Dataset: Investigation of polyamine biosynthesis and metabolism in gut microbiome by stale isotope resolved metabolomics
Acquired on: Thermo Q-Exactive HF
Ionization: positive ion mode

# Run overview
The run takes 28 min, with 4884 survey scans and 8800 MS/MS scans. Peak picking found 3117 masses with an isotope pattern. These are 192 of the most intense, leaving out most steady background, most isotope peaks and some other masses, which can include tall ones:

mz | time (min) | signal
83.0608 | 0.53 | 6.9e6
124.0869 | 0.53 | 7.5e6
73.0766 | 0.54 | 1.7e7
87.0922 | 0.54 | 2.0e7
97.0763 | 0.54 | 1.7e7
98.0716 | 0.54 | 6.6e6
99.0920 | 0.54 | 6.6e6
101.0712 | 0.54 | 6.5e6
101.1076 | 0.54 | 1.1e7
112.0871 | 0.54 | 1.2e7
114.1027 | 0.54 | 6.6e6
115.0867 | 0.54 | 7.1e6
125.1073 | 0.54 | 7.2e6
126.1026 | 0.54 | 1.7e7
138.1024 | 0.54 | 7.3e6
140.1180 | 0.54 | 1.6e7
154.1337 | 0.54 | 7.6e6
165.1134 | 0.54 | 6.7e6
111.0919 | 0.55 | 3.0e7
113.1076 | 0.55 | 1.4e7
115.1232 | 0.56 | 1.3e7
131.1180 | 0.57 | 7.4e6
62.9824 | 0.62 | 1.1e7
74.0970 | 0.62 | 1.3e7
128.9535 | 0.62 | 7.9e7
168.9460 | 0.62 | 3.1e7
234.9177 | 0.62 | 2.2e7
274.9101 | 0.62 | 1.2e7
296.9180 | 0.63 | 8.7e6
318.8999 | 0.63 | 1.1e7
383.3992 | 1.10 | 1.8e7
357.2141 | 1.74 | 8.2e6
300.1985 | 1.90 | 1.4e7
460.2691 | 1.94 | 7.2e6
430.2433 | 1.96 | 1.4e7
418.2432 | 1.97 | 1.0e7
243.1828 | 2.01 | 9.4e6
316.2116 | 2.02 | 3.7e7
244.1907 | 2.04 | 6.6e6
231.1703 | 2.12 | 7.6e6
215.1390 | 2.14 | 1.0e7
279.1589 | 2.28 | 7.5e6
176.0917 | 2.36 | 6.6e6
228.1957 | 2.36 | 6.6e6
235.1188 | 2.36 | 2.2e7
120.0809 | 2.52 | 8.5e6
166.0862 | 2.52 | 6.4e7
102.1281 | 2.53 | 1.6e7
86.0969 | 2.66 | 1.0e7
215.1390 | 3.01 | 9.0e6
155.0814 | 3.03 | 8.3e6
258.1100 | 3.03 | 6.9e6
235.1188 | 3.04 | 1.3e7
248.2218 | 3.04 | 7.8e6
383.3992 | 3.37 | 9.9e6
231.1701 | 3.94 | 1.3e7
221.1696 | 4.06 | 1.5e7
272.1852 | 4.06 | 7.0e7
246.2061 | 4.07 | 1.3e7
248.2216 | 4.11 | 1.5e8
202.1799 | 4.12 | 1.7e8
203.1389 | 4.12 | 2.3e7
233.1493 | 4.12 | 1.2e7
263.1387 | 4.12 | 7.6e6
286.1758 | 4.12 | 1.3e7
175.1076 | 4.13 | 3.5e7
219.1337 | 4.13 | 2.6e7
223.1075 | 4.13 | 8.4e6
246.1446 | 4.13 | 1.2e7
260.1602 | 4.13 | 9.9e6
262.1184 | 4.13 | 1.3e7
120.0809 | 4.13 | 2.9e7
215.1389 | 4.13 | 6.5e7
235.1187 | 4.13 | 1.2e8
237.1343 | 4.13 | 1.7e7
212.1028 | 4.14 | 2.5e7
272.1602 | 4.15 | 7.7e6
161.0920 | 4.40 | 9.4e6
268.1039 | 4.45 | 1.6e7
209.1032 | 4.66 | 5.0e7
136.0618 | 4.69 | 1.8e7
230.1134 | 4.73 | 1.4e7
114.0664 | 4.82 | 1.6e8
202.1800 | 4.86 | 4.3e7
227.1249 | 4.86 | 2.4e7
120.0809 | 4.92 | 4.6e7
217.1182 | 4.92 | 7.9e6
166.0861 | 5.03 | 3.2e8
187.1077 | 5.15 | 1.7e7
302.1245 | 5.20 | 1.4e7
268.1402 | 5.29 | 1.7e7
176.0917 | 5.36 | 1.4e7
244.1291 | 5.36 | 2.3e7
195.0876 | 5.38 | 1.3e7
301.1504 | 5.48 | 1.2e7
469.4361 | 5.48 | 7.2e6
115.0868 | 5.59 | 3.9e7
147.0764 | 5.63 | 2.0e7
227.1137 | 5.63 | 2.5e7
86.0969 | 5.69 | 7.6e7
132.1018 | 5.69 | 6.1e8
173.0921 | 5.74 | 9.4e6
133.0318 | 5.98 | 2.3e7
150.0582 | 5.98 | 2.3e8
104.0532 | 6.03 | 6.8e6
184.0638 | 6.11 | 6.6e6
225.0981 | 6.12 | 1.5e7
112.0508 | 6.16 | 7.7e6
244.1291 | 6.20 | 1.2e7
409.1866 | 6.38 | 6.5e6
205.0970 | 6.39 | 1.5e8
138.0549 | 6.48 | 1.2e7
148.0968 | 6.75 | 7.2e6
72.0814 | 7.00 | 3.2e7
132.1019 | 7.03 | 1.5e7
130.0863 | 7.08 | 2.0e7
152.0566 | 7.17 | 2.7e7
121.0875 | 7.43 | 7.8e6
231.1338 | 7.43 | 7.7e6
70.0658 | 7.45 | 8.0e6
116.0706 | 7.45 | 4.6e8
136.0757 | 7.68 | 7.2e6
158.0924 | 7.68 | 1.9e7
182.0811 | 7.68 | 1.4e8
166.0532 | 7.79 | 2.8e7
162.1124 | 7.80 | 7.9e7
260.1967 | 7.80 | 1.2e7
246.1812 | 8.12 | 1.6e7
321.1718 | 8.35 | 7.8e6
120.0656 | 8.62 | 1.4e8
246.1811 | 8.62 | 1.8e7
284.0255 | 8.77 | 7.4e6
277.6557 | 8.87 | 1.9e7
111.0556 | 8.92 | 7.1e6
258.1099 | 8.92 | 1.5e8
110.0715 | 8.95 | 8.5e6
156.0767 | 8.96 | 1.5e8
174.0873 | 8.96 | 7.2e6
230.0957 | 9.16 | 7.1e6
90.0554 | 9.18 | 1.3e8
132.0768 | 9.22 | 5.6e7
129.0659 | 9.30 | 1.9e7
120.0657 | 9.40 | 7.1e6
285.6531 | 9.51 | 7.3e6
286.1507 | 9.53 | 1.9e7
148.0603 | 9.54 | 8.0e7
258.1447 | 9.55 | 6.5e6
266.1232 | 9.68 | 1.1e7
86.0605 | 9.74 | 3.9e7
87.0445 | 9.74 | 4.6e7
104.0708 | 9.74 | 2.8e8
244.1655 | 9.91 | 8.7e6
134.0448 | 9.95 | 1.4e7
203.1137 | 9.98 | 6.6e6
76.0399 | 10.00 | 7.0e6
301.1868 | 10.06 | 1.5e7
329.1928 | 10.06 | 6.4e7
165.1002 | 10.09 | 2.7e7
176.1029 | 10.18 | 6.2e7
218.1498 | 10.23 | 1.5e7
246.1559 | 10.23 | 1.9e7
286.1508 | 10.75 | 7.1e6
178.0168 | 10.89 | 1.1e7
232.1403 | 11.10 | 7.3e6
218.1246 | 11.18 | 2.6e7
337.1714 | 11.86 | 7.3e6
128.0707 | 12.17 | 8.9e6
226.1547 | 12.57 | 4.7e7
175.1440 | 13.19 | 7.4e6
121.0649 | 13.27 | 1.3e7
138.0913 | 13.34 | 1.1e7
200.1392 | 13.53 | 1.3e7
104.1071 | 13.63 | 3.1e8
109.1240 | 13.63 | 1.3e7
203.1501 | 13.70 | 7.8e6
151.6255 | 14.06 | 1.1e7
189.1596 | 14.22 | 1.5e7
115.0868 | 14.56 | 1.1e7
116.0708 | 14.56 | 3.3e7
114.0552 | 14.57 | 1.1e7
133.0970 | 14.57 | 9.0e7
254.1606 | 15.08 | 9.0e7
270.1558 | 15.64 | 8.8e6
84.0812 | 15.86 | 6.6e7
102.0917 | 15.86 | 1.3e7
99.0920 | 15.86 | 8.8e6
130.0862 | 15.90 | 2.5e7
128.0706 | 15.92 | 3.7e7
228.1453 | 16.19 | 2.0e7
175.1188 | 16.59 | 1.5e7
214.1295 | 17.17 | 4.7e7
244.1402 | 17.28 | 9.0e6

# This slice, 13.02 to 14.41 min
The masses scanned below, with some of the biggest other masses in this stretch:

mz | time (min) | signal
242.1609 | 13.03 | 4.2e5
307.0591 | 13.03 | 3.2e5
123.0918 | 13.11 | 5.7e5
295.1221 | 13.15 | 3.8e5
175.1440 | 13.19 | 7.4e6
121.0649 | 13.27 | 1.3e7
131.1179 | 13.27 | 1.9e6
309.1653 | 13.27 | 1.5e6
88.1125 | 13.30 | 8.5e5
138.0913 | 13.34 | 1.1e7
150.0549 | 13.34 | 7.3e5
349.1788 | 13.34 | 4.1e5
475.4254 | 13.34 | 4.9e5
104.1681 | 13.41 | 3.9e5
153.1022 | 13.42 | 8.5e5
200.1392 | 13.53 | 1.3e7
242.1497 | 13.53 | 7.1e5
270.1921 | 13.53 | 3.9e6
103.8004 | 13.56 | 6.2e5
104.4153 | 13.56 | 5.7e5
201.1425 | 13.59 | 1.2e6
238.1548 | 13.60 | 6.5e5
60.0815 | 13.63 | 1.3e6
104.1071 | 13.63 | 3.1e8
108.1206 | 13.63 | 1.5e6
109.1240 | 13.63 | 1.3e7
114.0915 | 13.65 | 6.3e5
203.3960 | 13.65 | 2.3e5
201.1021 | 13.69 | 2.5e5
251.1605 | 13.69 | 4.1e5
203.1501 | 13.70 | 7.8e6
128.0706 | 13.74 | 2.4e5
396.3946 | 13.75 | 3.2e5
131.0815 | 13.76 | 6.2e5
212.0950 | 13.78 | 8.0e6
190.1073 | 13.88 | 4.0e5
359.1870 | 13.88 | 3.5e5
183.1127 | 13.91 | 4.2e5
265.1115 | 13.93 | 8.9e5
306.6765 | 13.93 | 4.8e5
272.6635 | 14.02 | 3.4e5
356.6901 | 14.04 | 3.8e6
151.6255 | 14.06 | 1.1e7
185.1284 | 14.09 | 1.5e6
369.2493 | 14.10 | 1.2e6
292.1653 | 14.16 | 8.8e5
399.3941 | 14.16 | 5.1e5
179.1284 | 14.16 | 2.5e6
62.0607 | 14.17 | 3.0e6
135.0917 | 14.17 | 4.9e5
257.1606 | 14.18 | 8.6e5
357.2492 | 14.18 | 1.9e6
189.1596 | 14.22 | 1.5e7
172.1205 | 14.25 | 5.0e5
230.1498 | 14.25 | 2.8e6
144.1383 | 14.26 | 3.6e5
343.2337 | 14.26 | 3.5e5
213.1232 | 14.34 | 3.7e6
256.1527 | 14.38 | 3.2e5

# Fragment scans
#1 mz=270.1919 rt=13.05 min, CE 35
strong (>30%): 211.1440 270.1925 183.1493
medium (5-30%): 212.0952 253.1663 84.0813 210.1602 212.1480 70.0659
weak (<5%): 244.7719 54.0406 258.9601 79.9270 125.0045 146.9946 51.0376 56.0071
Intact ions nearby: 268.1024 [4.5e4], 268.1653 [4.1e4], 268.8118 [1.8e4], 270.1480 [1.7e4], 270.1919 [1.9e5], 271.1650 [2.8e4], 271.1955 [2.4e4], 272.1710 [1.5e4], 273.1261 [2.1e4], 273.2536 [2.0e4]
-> Likely formula C12H23N5O2 ([M+H]+, ion C12H24N5O2+). Likely class: Carboxylic acids and derivatives.
Annotated peaks:
270.1925 = C12H24N5O2+ (precursor)
253.1663 = C12H21N4O2+ loss of NH3
211.1440 = C11H19N2O2+ loss of CH5N3
210.1602 = C11H20N3O+ loss of CH4N2O
183.1493 = C10H19N2O+ loss of C2H5N3O
84.0813 = C5H10N+
70.0659 = C4H8N+
Structure candidates for C12H23N5O2 [M+H]+, most likely first:
cyclo(L-Leu-Arg), CC(C)CC1NC(=O)C(CCCNC(=N)N)NC1=O (0.21)
CCC(C)C1NC(=O)C(CCCNC(=N)N)NC1=O (in silico) (0.04)
not listed (0.75)

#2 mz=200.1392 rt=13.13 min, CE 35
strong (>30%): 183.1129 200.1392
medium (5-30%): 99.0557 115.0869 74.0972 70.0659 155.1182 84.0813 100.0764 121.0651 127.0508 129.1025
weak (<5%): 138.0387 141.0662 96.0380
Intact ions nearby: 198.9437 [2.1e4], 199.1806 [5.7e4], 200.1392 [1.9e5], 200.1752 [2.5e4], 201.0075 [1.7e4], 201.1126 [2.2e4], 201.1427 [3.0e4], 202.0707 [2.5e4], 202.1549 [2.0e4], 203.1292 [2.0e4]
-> The ion is C9H18N3O2+.
Annotated peaks:
200.1392 = C9H18N3O2+ (precursor)
183.1129 = C9H15N2O2+ loss of NH3
155.1182 = C8H15N2O+ loss of CH3NO
141.0662 = C6H9N2O2+ loss of C3H9N
129.1025 = C6H13N2O+ loss of C3H5NO
127.0508 = C5H7N2O2+ loss of C4H11N
121.0651 = C8H9O+
115.0869 = C5H11N2O+ loss of C4H7NO
100.0764 = C5H10NO+
99.0557 = C4H7N2O+
84.0813 = C5H10N+
74.0972 = C4H12N+
70.0659 = C4H8N+
Structure candidates for C9H17N3O2 [M+H]+, most likely first:
3-(4-aminobutyl)-6-methylpiperazine-2,5-dione, CC1NC(=O)C(CCCCN)NC1=O (0.42)
not listed (0.58)

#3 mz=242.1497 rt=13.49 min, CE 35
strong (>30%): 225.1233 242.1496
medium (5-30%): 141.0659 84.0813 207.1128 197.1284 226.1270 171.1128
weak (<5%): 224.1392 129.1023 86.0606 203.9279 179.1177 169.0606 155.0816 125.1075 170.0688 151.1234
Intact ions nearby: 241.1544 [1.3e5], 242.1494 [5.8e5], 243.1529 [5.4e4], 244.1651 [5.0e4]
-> Likely formula C11H19N3O3 ([M+H]+, ion C11H20N3O3+). Likely class: Carboxylic acids and derivatives.
Annotated peaks:
242.1496 = C11H20N3O3+ (precursor)
225.1233 = C11H17N2O3+ loss of NH3
224.1392 = C11H18N3O2+ loss of H2O
207.1128 = C11H15N2O2+ loss of H2O + NH3
197.1284 = C10H17N2O2+ loss of CH3NO
171.1128 = C8H15N2O2+ loss of C3H5NO
141.0659 = C6H9N2O2+
84.0813 = C5H10N+
Structure candidates for C11H19N3O3 [M+H]+, most likely first:
CC(C)CC1NC(=O)C(CCC(N)=O)NC1=O (0.14)
NCCCCC1NC(=O)C2CC(O)CN2C1=O (in silico) (0.13)
not listed (0.73)

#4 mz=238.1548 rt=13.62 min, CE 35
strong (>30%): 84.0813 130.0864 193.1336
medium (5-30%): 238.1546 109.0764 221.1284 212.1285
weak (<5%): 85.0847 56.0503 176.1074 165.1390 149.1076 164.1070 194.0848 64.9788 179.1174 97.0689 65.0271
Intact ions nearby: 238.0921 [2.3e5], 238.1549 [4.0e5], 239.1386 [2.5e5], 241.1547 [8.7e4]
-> Tentative composition C12H20N3O2+. Likely class: Carboxylic acids and derivatives.
Annotated peaks:
238.1546 = C12H20N3O2+ (precursor)
221.1284 = C12H17N2O2+ loss of NH3
193.1336 = C11H17N2O+ loss of CH3NO
130.0864 = C6H12NO2+
109.0764 = C6H9N2+
84.0813 = C5H10N+

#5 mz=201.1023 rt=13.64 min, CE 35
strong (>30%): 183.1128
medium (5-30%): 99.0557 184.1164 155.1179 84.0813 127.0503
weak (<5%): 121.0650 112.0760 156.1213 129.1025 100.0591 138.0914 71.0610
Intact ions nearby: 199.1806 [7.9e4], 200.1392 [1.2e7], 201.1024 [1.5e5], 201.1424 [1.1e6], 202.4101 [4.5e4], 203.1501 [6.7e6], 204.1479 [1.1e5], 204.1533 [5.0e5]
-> Fragments with one fitting formula: 84.0813 C5H10N+. The spectrum may be mixed.

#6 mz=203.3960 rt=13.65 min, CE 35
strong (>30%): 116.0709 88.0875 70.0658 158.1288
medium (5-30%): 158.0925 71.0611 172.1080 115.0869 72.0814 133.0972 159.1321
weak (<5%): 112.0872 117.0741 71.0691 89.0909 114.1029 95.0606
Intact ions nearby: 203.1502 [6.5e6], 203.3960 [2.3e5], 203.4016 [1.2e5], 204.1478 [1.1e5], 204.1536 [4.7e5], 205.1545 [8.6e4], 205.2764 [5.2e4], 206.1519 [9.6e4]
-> Not annotated. The spectrum may be mixed.

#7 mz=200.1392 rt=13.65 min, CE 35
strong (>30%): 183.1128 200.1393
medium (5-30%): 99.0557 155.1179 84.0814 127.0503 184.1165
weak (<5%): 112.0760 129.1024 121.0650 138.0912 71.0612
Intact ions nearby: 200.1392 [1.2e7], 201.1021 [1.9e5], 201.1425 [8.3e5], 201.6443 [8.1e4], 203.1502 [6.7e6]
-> The ion is C9H18N3O2+.
Annotated peaks:
200.1393 = C9H18N3O2+ (precursor)
183.1128 = C9H15N2O2+ loss of NH3
155.1179 = C8H15N2O+ loss of CH3NO
127.0503 = C5H7N2O2+ loss of C4H11N
99.0557 = C4H7N2O+
84.0814 = C5H10N+
Structure candidates for C9H17N3O2 [M+H]+, most likely first:
3-(4-aminobutyl)-6-methylpiperazine-2,5-dione, CC1NC(=O)C(CCCCN)NC1=O (0.42)
not listed (0.58)

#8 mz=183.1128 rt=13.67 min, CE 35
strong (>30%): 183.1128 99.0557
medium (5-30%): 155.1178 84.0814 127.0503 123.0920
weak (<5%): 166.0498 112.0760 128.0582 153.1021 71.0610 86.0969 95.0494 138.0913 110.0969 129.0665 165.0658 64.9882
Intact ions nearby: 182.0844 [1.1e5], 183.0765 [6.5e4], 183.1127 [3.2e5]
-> The ion is C9H15N2O2+. May be an in-source fragment.
Annotated peaks:
183.1128 = C9H15N2O2+ (precursor)
155.1178 = C8H15N2O+ loss of CO
153.1021 = C8H13N2O+ loss of CH2O
138.0913 = C8H12NO+ loss of CH3NO
129.0665 = C5H9N2O2+ loss of C4H6
127.0503 = C5H7N2O2+ loss of C4H8
123.0920 = C7H11N2+ loss of C2H4O2
112.0760 = C6H10NO+ loss of C3H5NO
110.0969 = C7H12N+ loss of C2H3NO2
99.0557 = C4H7N2O+ loss of C5H8O
95.0494 = C6H7O+ loss of C3H8N2O
86.0969 = C5H12N+ loss of C4H3NO2
84.0814 = C5H10N+ loss of C4H5NO2
71.0610 = C3H7N2+

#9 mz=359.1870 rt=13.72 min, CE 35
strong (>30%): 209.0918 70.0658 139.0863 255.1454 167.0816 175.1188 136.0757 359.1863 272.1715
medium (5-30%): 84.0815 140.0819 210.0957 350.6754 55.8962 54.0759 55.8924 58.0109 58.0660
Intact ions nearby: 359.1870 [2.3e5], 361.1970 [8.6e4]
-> Fragments with one fitting formula: 140.0819 C6H10N3O+, 136.0757 C8H10NO+, 84.0815 C5H10N+.

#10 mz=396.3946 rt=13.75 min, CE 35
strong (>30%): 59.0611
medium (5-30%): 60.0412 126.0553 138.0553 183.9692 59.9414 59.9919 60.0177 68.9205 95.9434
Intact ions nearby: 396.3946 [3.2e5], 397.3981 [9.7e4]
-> The ion is C24H50N3O+. Another ion of the same compound would help confirm this.
Annotated peaks:
59.0611 = C2H7N2+

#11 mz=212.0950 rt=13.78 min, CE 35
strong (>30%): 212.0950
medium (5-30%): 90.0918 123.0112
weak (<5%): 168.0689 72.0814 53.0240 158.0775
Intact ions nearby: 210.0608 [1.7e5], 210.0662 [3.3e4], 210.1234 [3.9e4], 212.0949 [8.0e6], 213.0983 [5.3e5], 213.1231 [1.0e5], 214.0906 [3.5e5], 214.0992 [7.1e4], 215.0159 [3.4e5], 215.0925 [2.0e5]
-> The ion is C7H18NO4S+. Likely class: Organic sulfonic acids and derivatives.
Annotated peaks:
212.0950 = C7H18NO4S+ (precursor)
168.0689 = C5H14NO3S+ loss of C2H4O
123.0112 = C3H7O3S+ loss of C4H11NO
90.0918 = C4H12NO+
72.0814 = C4H10N+

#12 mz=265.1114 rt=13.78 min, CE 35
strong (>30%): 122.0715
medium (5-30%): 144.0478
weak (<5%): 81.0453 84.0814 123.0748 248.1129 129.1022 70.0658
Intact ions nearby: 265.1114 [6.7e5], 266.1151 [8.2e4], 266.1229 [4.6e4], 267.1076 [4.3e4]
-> The ion is C12H17N4OS+. Likely class: Diazines.
Annotated peaks:
144.0478 = C6H10NOS+
122.0715 = C6H8N3+

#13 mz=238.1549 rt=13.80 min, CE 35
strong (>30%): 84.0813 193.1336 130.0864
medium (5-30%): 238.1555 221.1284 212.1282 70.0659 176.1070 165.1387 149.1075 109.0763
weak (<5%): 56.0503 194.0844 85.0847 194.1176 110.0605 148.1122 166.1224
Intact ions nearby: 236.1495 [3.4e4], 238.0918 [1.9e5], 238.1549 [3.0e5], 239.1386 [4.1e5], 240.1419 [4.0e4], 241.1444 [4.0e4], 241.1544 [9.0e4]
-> Likely formula C12H19N3O2 ([M+H]+, ion C12H20N3O2+). Likely class: Carboxylic acids and derivatives.
Annotated peaks:
238.1555 = C12H20N3O2+ (precursor)
221.1284 = C12H17N2O2+ loss of NH3
193.1336 = C11H17N2O+ loss of CH3NO
176.1070 = C11H14NO+ loss of CH6N2O
165.1387 = C10H17N2+ loss of C2H3NO2
149.1075 = C9H13N2+ loss of C3H7NO2
130.0864 = C6H12NO2+
109.0763 = C6H9N2+
84.0813 = C5H10N+
70.0659 = C4H8N+
56.0503 = C3H6N+
Structure candidates for C12H19N3O2 [M+H]+, most likely first:
2-amino-6-(pyridin-2-ylmethylamino)hexanoic acid, NC(CCCCNCc1ccccn1)C(=O)O (0.45)
1H-azepin-2-yl (2S)-2,6-diaminohexanoate, NCCCCC(N)C(=O)OC1=CC=CC=CN1 (0.09)
2-amino-6-(pyridin-3-ylmethylamino)hexanoic acid, NC(CCCCNCc1cccnc1)C(=O)O (0.08)
2-amino-6-(4-aminoanilino)hexanoic acid, Nc1ccc(NCCCCC(N)C(=O)O)cc1 (0.07)
not listed (0.31)

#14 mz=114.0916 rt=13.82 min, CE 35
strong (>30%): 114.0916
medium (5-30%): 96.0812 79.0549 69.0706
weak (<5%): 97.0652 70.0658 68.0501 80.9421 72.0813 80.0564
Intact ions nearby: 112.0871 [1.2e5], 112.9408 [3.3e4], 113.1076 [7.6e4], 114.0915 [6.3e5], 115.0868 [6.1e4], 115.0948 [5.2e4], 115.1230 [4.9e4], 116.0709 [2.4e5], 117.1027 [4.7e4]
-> The ion is C6H12NO+.
Annotated peaks:
114.0916 = C6H12NO+ (precursor)
97.0652 = C6H9O+ loss of NH3
96.0812 = C6H10N+ loss of H2O
79.0549 = C6H7+ loss of H2O + NH3
72.0813 = C4H10N+ loss of C2H2O
70.0658 = C4H8N+ loss of C2H4O
69.0706 = C5H9+ loss of CH3NO
68.0501 = C4H6N+ loss of C2H6O

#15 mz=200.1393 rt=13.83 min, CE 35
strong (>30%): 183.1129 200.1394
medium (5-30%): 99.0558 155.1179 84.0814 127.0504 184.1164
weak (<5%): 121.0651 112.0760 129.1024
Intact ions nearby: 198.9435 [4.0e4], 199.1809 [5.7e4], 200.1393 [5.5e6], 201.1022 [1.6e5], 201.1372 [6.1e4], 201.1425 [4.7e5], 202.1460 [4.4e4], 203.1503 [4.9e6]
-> The ion is C9H18N3O2+.
Annotated peaks:
200.1394 = C9H18N3O2+ (precursor)
183.1129 = C9H15N2O2+ loss of NH3
155.1179 = C8H15N2O+ loss of CH3NO
127.0504 = C5H7N2O2+ loss of C4H11N
99.0558 = C4H7N2O+
84.0814 = C5H10N+
Structure candidates for C9H17N3O2 [M+H]+, most likely first:
3-(4-aminobutyl)-6-methylpiperazine-2,5-dione, CC1NC(=O)C(CCCCN)NC1=O (0.42)
not listed (0.58)

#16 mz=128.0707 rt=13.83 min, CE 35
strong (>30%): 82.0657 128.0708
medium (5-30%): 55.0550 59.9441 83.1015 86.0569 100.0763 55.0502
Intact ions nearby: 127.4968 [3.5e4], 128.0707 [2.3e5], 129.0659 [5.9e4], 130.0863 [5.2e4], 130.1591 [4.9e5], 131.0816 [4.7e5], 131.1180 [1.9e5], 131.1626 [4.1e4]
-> The ion is C6H10NO2+.
Annotated peaks:
128.0708 = C6H10NO2+ (precursor)
100.0763 = C5H10NO+ loss of CO
82.0657 = C5H8N+ loss of CH2O2
55.0550 = C4H7+ loss of C2H3NO2
Structure candidates, most likely first:
O=C(O)C1=NCCCC1 as [M+H]+ (0.15)
Isoguvacine, O=C(O)C1=CCNCC1 as [M+H]+ (0.07)
O=C(O)C1CCC(O)CN1 as [M+H-H2O]+ (0.04)
4-Methylene-proline, C=C1CNC(C(=O)O)C1 as [M+H]+ (0.04)
not listed (0.70)

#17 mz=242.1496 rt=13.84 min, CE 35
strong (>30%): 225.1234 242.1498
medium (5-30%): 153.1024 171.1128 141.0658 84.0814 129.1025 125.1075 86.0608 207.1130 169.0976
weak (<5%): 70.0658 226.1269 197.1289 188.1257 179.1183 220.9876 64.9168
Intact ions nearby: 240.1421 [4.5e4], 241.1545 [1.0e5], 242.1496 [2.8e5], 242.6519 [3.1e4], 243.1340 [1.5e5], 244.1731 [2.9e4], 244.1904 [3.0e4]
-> Likely formula C11H19N3O3 ([M+H]+, ion C11H20N3O3+). Likely class: Carboxylic acids and derivatives.
Annotated peaks:
242.1498 = C11H20N3O3+ (precursor)
225.1234 = C11H17N2O3+ loss of NH3
207.1130 = C11H15N2O2+ loss of H2O + NH3
171.1128 = C8H15N2O2+ loss of C3H5NO
169.0976 = C8H13N2O2+ loss of C3H7NO
153.1024 = C8H13N2O+ loss of C3H7NO2
141.0658 = C6H9N2O2+
129.1025 = C6H13N2O+
125.1075 = C7H13N2+
86.0608 = C4H8NO+
84.0814 = C5H10N+
70.0658 = C4H8N+
Structure candidates for C11H19N3O3 [M+H]+, most likely first:
CC(C)CC1NC(=O)C(CCC(N)=O)NC1=O (0.14)
NCCCCC1NC(=O)C2CC(O)CN2C1=O (in silico) (0.13)
not listed (0.73)

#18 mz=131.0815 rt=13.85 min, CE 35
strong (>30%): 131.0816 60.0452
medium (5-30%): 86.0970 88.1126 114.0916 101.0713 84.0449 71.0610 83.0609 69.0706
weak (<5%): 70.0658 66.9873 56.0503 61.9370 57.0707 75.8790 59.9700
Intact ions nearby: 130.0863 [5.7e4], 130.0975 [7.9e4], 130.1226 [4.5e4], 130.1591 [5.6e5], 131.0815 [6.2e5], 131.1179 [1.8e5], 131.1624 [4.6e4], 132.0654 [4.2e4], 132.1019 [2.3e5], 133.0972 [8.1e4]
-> The ion is C5H11N2O2+.
Annotated peaks:
131.0816 = C5H11N2O2+ (precursor)
101.0713 = C4H9N2O+ loss of CH2O
84.0449 = C4H6NO+ loss of CH5NO
83.0609 = C4H7N2+ loss of CH4O2
71.0610 = C3H7N2+ loss of C2H4O2
70.0658 = C4H8N+ loss of CH3NO2
60.0452 = C2H6NO+ loss of C3H5NO
57.0707 = C4H9+ loss of CH2N2O2
56.0503 = C3H6N+ loss of C2H5NO2

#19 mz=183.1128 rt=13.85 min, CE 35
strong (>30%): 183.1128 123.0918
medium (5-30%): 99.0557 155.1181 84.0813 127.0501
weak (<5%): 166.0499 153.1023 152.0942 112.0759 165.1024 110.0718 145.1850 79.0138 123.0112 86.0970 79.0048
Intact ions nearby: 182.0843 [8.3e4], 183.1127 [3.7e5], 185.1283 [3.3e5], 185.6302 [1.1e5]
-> Tentative composition C9H15N2O2+. May be an in-source fragment.
Annotated peaks:
183.1128 = C9H15N2O2+ (precursor)
165.1024 = C9H13N2O+ loss of H2O
155.1181 = C8H15N2O+ loss of CO
153.1023 = C8H13N2O+ loss of CH2O
127.0501 = C5H7N2O2+ loss of C4H8
123.0918 = C7H11N2+ loss of C2H4O2
112.0759 = C6H10NO+ loss of C3H5NO
99.0557 = C4H7N2O+ loss of C5H8O
86.0970 = C5H12N+ loss of C4H3NO2
84.0813 = C5H10N+ loss of C4H5NO2

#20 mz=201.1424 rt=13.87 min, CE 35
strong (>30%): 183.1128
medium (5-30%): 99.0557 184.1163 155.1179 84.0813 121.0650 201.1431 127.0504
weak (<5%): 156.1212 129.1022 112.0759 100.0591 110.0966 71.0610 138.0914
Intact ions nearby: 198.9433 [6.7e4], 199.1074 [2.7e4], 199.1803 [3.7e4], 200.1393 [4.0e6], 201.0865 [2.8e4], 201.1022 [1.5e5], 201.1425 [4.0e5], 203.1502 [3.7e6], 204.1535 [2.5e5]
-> The ion is C9H18N3O2+. What was isolated is the M+1 isotope of that ion.

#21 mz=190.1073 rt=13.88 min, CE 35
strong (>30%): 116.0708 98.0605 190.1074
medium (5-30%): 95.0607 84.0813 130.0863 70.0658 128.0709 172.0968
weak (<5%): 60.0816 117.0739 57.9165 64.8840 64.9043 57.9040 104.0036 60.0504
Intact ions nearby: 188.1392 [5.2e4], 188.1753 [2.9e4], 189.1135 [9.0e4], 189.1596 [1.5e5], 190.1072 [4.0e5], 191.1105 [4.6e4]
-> The ion is C8H16NO4+. Likely class: Carboxylic acids and derivatives.
Annotated peaks:
190.1074 = C8H16NO4+ (precursor)
172.0968 = C8H14NO3+ loss of H2O
130.0863 = C6H12NO2+ loss of C2H4O2
128.0709 = C6H10NO2+ loss of C2H6O2
116.0708 = C5H10NO2+ loss of C3H6O2
98.0605 = C5H8NO+ loss of C3H8O3
84.0813 = C5H10N+
70.0658 = C4H8N+
60.0816 = C3H10N+

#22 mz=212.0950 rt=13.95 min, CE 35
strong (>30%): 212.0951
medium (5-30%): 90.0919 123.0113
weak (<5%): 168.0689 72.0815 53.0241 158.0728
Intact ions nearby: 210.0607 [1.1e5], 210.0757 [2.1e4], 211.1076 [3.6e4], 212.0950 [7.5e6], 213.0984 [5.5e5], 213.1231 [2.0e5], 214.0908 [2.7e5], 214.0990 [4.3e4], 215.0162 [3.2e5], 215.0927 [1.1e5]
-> The ion is C7H18NO4S+. Likely class: Organic sulfonic acids and derivatives.
Annotated peaks:
212.0951 = C7H18NO4S+ (precursor)
168.0689 = C5H14NO3S+ loss of C2H4O
123.0113 = C3H7O3S+ loss of C4H11NO
90.0919 = C4H12NO+
72.0815 = C4H10N+

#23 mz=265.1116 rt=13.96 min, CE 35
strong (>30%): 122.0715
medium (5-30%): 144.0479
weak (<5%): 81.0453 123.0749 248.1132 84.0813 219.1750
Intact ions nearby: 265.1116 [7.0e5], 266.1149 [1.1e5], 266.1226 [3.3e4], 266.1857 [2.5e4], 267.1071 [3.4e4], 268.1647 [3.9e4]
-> The ion is C12H17N4OS+. Likely class: Diazines.
Annotated peaks:
144.0479 = C6H10NOS+
122.0715 = C6H8N3+

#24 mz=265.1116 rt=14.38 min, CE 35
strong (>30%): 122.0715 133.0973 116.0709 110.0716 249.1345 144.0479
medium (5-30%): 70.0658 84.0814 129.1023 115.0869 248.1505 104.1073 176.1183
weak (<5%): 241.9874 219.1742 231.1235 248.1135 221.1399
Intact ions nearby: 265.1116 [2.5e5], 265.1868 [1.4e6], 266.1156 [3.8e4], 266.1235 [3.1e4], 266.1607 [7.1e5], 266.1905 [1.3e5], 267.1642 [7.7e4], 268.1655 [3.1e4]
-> Tentative composition C12H17N4OS+. Likely class: Diazines. The spectrum may be mixed.
Annotated peaks:
176.1183 = C10H14N3+ loss of C2H3NOS
144.0479 = C6H10NOS+
129.1023 = C6H13N2O+
122.0715 = C6H8N3+
115.0869 = C5H11N2O+
110.0716 = C5H8N3+
84.0814 = C5H10N+
70.0658 = C4H8N+

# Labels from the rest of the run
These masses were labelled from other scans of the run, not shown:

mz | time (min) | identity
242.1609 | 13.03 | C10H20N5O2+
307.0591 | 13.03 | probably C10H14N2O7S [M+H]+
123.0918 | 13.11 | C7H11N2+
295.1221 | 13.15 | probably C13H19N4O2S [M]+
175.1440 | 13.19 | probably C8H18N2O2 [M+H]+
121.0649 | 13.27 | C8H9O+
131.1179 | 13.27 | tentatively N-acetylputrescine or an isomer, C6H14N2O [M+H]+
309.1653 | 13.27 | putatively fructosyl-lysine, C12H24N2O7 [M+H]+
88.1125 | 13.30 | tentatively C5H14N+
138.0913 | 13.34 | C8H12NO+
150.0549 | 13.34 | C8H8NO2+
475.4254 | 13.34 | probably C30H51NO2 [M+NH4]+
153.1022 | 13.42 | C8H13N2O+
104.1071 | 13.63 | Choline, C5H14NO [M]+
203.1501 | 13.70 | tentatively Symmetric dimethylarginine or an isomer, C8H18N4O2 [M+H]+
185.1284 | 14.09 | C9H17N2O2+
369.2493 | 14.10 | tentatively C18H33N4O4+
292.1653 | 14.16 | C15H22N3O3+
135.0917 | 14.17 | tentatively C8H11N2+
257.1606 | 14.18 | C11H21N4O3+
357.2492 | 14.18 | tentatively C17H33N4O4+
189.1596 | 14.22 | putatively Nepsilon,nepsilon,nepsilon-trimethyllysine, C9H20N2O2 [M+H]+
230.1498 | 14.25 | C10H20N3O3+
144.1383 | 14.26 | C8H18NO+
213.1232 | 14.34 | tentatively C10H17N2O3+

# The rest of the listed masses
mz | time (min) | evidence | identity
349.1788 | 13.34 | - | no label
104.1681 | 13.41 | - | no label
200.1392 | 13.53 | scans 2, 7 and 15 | C9H18N3O2+
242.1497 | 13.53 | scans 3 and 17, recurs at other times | probably C11H19N3O3 [M+H]+ (perhaps background, or a peak's tail)
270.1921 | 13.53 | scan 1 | probably C12H23N5O2 [M+H]+
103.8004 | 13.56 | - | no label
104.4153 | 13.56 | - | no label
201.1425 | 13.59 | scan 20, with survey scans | probably an isotope peak of 200.1392
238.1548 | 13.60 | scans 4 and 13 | probably C12H19N3O2 [M+H]+
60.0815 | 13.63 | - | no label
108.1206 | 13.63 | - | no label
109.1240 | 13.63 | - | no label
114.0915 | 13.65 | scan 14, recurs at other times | C6H12NO+ (perhaps background, or a peak's tail)
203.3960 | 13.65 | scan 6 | no label
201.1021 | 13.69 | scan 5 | no label
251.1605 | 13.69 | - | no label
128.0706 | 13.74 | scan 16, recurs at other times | C6H10NO2+ (perhaps background, or a peak's tail)
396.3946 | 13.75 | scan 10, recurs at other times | probably C24H50N3O+ (perhaps background, or a peak's tail)
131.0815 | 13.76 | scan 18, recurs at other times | C5H11N2O2+ (perhaps background, or a peak's tail)
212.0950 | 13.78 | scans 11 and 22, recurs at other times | C7H18NO4S+ (perhaps background, or a peak's tail)
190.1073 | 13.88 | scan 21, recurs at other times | C8H16NO4+ (perhaps background, or a peak's tail)
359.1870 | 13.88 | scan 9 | no label
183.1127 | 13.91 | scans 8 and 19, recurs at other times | C9H15N2O2+ (perhaps background, or a peak's tail)
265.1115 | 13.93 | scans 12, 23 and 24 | C12H17N4OS+
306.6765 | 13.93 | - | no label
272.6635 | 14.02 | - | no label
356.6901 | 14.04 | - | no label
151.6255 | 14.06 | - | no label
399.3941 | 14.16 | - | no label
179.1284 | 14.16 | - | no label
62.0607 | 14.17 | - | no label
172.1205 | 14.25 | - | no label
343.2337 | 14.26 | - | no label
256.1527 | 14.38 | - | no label